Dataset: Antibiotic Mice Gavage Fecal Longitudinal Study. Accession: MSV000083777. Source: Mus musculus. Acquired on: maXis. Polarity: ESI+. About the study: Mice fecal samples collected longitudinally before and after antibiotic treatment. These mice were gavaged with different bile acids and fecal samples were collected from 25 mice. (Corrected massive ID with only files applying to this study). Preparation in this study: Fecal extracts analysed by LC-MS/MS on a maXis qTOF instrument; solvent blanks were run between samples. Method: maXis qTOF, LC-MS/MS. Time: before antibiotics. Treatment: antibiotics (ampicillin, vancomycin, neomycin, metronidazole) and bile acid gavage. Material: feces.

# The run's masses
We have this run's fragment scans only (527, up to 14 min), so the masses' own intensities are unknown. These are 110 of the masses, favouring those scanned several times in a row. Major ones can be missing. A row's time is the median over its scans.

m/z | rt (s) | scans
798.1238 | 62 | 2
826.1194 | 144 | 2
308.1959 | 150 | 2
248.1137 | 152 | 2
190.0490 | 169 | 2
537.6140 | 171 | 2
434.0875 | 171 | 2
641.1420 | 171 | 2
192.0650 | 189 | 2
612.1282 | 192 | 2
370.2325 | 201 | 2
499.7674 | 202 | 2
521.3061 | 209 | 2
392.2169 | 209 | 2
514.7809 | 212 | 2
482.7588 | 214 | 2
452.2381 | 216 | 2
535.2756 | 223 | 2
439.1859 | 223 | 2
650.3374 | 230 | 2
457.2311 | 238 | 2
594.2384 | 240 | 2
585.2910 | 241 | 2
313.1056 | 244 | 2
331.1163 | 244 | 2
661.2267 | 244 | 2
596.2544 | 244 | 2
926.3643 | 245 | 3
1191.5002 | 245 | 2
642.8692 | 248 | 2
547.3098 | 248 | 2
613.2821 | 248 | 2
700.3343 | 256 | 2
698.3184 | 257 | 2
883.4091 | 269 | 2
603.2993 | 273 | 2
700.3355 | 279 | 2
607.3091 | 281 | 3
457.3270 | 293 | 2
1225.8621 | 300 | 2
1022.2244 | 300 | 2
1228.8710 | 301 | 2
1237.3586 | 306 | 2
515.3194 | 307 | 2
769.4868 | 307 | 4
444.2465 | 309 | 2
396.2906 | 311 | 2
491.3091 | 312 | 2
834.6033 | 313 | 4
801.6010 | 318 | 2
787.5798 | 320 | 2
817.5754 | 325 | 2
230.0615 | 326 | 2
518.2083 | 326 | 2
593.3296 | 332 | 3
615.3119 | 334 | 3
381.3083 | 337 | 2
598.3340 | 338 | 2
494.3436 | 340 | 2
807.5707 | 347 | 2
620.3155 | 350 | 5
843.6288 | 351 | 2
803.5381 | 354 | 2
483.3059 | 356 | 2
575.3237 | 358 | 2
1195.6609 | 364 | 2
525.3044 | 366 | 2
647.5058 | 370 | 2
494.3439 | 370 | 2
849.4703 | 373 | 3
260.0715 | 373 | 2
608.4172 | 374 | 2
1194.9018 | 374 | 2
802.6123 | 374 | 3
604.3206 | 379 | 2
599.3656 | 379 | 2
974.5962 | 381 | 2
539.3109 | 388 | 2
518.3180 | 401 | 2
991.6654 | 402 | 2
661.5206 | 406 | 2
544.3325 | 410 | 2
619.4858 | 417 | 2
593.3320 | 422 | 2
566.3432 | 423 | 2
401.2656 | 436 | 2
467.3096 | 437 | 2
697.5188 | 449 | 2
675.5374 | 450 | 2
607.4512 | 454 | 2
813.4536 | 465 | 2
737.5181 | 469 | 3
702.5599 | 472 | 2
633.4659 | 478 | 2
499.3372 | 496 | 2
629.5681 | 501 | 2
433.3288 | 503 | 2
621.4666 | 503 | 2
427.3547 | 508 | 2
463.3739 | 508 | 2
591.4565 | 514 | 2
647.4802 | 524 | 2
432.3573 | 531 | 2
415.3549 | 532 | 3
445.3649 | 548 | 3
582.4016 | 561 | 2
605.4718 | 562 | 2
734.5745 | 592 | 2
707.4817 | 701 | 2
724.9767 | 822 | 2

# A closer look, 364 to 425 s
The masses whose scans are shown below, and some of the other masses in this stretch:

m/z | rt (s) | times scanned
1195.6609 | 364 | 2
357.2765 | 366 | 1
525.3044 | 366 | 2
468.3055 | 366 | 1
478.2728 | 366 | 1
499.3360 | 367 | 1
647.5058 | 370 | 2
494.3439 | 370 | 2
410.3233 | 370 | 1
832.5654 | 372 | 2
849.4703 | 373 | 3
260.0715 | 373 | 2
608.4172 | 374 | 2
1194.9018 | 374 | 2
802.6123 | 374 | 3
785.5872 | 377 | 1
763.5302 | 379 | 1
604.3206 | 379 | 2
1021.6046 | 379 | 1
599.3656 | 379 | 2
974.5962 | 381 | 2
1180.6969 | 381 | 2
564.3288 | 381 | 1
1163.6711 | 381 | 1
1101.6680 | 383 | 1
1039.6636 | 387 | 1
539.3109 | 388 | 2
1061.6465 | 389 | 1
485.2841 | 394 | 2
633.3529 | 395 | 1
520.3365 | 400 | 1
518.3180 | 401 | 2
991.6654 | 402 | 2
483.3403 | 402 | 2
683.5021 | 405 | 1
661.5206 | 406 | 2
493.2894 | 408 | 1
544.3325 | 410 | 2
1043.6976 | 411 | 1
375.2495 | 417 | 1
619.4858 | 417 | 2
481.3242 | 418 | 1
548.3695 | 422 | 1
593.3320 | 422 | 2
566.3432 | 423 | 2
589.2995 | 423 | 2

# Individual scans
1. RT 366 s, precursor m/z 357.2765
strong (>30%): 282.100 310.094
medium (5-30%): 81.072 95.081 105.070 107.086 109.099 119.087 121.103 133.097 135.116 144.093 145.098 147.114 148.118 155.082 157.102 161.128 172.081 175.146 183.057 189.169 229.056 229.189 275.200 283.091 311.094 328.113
Best ion formula, uncertain: C24H37O2+. Some main peaks are unassigned, so the spectrum may be mixed.

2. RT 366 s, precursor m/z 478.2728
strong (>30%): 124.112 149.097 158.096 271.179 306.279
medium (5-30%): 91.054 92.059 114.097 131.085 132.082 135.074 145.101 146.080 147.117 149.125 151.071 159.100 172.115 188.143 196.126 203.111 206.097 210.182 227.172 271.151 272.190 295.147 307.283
Low-mass fragments fit 158.096 C11H12N+, 149.097 C10H13O+, 147.117 C11H15+, 146.080 C6H12NO3+, 145.101 C11H13+, 124.112 C8H14N+, 91.054 C7H7+.

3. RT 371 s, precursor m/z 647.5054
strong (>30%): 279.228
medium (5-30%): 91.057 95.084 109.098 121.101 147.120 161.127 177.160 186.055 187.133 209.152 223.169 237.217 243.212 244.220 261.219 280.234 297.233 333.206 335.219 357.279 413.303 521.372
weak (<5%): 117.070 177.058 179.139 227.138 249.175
Best ion formula, uncertain: C36H71O9+. A better scan would help confirm this. Some main peaks are unassigned, so the spectrum may be mixed.

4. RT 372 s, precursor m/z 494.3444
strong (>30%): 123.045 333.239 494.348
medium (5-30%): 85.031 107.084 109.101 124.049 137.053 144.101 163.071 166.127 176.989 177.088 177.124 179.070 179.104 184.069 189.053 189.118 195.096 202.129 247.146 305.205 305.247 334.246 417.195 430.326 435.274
Best ion formula, uncertain: C28H48NO6+. A better scan would help confirm this.

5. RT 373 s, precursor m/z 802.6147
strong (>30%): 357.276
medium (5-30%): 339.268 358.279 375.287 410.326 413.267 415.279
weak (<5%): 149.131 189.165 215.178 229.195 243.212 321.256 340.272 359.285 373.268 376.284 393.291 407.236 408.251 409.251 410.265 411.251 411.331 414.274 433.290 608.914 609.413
Best ion formula, uncertain: C48H84NO8+. This ion alone may not settle the call. (p = 0.55).
Annotated peaks: 413.267 C26H37O4+; 410.326 C24H44NO4+; 375.287 C24H39O3+; 357.276 C24H37O2+; 339.268 C24H35O+

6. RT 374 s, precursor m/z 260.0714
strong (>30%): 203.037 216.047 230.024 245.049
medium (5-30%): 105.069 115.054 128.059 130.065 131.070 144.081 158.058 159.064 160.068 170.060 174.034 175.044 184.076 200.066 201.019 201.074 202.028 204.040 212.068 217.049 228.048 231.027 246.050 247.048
Ion C14H14NO2S+, likely [M+H]+ of C14H13NO2S; structure open. (p = 0.85).
Annotated peaks: 228.048 C13H10NOS+ loss of CH4O; 216.047 C12H10NOS+ loss of C2H4O; 201.074 C13H13S+ loss of CHNO2; 184.076 C12H10NO+ loss of C2H4OS; 170.060 C11H8NO+ loss of C3H6OS; 144.081 C10H10N+; 130.065 C9H8N+; 115.054 C9H7+; 105.069 C8H9+

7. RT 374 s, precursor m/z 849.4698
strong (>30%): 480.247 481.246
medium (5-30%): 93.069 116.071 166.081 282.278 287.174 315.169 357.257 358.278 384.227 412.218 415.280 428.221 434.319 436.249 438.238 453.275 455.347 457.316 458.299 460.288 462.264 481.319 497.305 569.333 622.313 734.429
Low-mass fragments fit 116.071 C5H10NO2+.

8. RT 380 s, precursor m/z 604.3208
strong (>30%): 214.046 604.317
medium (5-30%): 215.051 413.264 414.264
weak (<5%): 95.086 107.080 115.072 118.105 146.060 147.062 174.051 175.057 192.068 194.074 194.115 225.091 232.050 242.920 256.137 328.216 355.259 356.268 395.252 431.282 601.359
Best ion formula, uncertain: C34H47NNaO7+. (p = 0.64).
Annotated peaks: 604.317 C34H47NNaO7+ (precursor); 413.264 C24H38NaO4+; 214.046 C10H9NNaO3+
Chance of each structure for C34H47NO7 [M+Na]+: CC(CCC(=O)O)C1CCC2C3C(O)CC4CC(OC(=O)CC5C(=O)Nc6ccccc65)CCC4(C)C3CC(O)C12C (in silico) (23%); not listed (77%)

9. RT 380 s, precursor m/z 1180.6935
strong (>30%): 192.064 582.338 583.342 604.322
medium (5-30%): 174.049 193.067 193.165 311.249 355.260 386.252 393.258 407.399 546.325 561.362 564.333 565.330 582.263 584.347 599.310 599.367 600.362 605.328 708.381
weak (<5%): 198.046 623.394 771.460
The ion is C68H98N3O14+. This ion alone may not settle the call. Some main peaks are unassigned, so the spectrum may be mixed.

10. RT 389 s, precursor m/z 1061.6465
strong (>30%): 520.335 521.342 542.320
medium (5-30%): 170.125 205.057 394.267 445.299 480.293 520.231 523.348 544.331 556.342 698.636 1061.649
Best ion formula, uncertain: C52H100N2NaO14P2+. A better scan would help confirm this. Some main peaks are unassigned, so the spectrum may be mixed.

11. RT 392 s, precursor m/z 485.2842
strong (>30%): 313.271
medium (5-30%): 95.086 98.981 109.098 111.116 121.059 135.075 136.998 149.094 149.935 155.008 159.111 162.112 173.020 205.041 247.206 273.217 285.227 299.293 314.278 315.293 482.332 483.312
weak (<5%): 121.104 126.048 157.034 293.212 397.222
Probably LPG 16:0, C22H45O9P, as [M+H]+. (p = 0.76).
Annotated peaks: 313.271 C19H37O3+; 299.293 C19H39O2+; 247.206 C17H27O+; 173.020 C3H10O6P+; 111.116 C8H15+; 95.086 C7H11+

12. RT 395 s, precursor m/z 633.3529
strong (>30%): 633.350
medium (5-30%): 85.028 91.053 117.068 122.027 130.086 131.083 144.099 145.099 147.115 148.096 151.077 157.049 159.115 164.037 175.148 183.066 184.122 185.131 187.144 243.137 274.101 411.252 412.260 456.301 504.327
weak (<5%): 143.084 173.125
Low-mass fragments fit 148.096 C6H14NO3+, 85.028 C4H5O2+.

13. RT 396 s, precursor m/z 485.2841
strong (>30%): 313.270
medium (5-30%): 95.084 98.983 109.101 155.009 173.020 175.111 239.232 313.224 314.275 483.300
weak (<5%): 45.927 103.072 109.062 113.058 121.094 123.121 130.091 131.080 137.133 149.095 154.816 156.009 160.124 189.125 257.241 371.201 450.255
The ion is C22H46O9P+. A better scan would help confirm this.

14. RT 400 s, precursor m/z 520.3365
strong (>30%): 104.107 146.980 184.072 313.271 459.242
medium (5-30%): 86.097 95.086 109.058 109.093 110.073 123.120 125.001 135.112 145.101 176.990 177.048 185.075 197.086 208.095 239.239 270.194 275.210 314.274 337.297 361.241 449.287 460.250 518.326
A weak lead: LPC 18:2, C26H50NO7P, [M+H]+. (p = 0.51).
Annotated peaks: 313.271 C19H37O3+; 208.095 C11H14NO3+; 184.072 C5H15NO4P+; 145.101 C11H13+; 125.001 C2H6O4P+; 104.107 C5H14NO+; 95.086 C7H11+; 86.097 C5H12N+

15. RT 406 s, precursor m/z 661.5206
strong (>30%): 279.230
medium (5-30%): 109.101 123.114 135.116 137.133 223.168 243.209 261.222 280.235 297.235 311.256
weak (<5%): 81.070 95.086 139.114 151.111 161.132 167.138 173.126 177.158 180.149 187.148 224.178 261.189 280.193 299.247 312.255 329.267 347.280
Low-mass fragments fit 137.133 C10H17+, 135.116 C10H15+, 109.101 C8H13+.

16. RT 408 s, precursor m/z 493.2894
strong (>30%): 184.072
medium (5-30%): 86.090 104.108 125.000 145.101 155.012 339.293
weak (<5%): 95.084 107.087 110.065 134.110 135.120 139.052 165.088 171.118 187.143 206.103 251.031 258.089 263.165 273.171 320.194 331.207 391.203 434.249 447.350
Low-mass fragments fit 145.101 C11H13+, 104.108 C5H14NO+.

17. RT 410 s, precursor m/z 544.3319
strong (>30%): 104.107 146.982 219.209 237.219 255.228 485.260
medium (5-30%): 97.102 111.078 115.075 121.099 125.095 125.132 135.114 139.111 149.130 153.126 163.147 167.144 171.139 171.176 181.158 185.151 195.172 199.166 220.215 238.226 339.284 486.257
Probably LPC 18:1, C26H52NO7P, as [M+Na]+. (p = 0.70).
Annotated peaks: 486.257 C22H42NNaO7P+ loss of C4H10; 485.260 C23H43NaO7P+ loss of C3H9N; 237.219 C14H30NaO+; 195.172 C11H24NaO+; 181.158 C12H21O+; 171.176 C11H23O+; 171.139 C10H19O2+; 167.144 C11H19O+; 153.126 C8H18NaO+; 146.982 C2H5NaO4P+; 139.111 C9H15O+; 125.132 C9H17+; 115.075 C6H11O2+; 111.078 C5H12NaO+; 104.107 C5H14NO+; 97.102 C7H13+

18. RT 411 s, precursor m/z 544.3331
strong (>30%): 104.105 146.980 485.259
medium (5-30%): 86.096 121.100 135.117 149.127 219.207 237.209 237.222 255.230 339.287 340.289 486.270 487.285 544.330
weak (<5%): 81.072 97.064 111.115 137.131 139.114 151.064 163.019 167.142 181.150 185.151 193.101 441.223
Ion C26H52NNaO7P+, likely [M+Na]+ of C26H52NO7P; structure open. (p = 0.92). Class: Glycerophospholipids.
Annotated peaks: 544.330 C26H52NNaO7P+ (precursor); 485.259 C23H43NaO7P+ loss of C3H9N; 255.230 C16H31O2+; 237.222 C16H29O+; 146.980 C2H5NaO4P+; 135.117 C10H15+; 121.100 C9H13+; 97.064 C6H9O+; 86.096 C5H12N+

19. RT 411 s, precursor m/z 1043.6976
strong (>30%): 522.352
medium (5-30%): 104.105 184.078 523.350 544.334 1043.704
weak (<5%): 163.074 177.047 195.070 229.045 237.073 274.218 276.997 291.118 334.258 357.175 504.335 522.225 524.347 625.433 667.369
Comes out with scan 17, and together they fit one molecule, C26H52NO7P, as [M+Na]+ there and [2M+H]+ here. That would make the ion C52H105N2O14P2+.

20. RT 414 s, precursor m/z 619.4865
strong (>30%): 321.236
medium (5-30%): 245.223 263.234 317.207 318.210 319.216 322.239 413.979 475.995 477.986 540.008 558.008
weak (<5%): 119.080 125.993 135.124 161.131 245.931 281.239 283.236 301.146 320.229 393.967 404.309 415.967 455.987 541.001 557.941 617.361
Best ion formula, uncertain: C36H68NaO6+. A better scan would help confirm this. Some main peaks are unassigned, so the spectrum may be mixed.

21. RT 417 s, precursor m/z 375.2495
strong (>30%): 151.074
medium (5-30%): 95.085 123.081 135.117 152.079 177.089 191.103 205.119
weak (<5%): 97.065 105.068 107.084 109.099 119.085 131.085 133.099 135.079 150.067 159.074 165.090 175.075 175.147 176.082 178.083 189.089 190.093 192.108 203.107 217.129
[M+H]+ of C23H34O4; a weak lead is CC(=CCCC1(C)CCc2cc(O)c(C)c(C)c2O1)CCCC(C)C(=O)O or something close to it. (p = 0.52).
Annotated peaks: 151.074 C9H11O2+; 135.117 C10H15+; 123.081 C8H11O+; 95.085 C7H11+
Chance of each structure for C23H34O4 [M+H]+: CC(=CCCC1(C)CCc2cc(O)c(C)c(C)c2O1)CCCC(C)C(=O)O (50%); not listed (50%)

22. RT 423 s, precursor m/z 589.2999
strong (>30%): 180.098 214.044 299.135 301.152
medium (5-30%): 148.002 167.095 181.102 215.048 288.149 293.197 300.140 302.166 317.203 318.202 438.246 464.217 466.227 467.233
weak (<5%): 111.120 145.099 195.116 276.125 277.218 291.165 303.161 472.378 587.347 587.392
Ion C33H41N4O6+, likely [M+H]+ of C33H40N4O6; structure open. (p = 0.76). Class: Tetrapyrroles and derivatives. A better scan would help confirm this.
Annotated peaks: 464.217 C26H30N3O5+; 318.202 C14H28N3O5+; 317.203 C22H25N2+; 299.135 C12H19N4O5+; 291.165 C11H23N4O5+; 288.149 C19H18N3+; 277.218 C18H29O2+; 214.044 C7H8N3O5+; 195.116 C15H15+; 180.098 C5H14N3O4+
Chance of each structure for C33H40N4O6 [M+H]+: C=CC1=C(C)C(Cc2[nH]c(Cc3[nH]c(CC4NC(=O)C(C)=C4C=C)c(C)c3CCC(=O)O)c(CCC(=O)O)c2C)NC1=O (18%); not listed (82%)

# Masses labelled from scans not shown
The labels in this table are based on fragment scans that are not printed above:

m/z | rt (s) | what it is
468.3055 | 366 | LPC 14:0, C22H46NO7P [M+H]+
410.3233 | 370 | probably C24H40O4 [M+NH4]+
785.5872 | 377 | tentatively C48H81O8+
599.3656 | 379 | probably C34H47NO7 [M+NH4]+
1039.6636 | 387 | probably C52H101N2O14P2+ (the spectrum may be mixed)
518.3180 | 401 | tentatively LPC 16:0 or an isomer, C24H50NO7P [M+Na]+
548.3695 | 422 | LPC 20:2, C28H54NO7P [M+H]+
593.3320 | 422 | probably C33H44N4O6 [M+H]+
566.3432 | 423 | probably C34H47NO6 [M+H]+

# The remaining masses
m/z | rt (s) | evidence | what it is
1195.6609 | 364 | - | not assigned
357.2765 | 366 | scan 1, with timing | probably [M+H-2H2O]+ of the molecule that gives 410.3233 (C24H40O4)
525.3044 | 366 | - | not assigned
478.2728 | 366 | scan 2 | not assigned
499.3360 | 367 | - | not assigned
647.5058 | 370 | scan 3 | tentatively C36H71O9+ (the spectrum may be mixed)
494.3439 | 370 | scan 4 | tentatively C28H48NO6+
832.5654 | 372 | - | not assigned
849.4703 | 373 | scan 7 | not assigned
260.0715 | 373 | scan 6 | probably C14H13NO2S [M+H]+
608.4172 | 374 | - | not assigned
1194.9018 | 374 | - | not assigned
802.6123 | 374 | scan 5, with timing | probably [2M+NH4]+ of the molecule that gives 410.3233 (C24H40O4)
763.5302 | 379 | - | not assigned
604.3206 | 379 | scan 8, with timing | probably [M+Na]+ of the molecule that gives 599.3656 (C34H47NO7)
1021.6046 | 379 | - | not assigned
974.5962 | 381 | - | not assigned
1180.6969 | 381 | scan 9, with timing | probably [2M+NH4]+ of the molecule that gives 599.3656 (C34H47NO7)
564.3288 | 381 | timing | probably [M+H-H2O]+ of the molecule that gives 599.3656 (C34H47NO7)
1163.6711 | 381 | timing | probably [2M+H]+ of the molecule that gives 599.3656 (C34H47NO7)
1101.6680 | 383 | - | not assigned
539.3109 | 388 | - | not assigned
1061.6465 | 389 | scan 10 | tentatively C52H100N2NaO14P2+ (the spectrum may be mixed)
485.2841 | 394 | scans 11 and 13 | likely LPG 16:0, C22H45O9P [M+H]+
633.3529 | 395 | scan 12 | not assigned
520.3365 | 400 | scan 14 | tentatively LPC 18:2, C26H50NO7P [M+H]+
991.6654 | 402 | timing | probably [2M+H]+ of the molecule that gives 518.3180 (tentatively LPC 16:0 or an isomer)
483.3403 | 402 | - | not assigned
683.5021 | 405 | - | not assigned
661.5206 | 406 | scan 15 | not assigned
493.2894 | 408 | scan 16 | not assigned
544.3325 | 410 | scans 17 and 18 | likely LPC 18:1, C26H52NO7P [M+Na]+
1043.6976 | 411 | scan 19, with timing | probably [2M+H]+ of the molecule that gives 544.3325 (likely LPC 18:1)
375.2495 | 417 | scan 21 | tentatively CC(=CCCC1(C)CCc2cc(O)c(C)c(C)c2O1)CCCC(C)C(=O)O or an isomer, C23H34O4 [M+H]+
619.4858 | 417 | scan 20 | tentatively C36H68NaO6+ (the spectrum may be mixed)
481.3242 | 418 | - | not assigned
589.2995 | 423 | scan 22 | probably C33H40N4O6 [M+H]+

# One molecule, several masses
- At 370 s, 3 masses probably come from one molecule, C24H40O4: 410.3233 [M+NH4]+, 357.2765 [M+H-2H2O]+ and 802.6123 [2M+NH4]+.
- At 379 s, 5 masses probably come from one molecule, C34H47NO7: 599.3656 [M+NH4]+, 604.3206 [M+Na]+, 564.3288 [M+H-H2O]+, 1163.6711 [2M+H]+ and 1180.6969 [2M+NH4]+.
- At 401 s, 2 masses probably come from one molecule, tentatively LPC 16:0 or an isomer (C24H50NO7P): 518.3180 [M+Na]+ and 991.6654 [2M+H]+.
- At 410 s, 2 masses probably come from one molecule, likely LPC 18:1 (C26H52NO7P): 544.3325 [M+Na]+ and 1043.6976 [2M+H]+.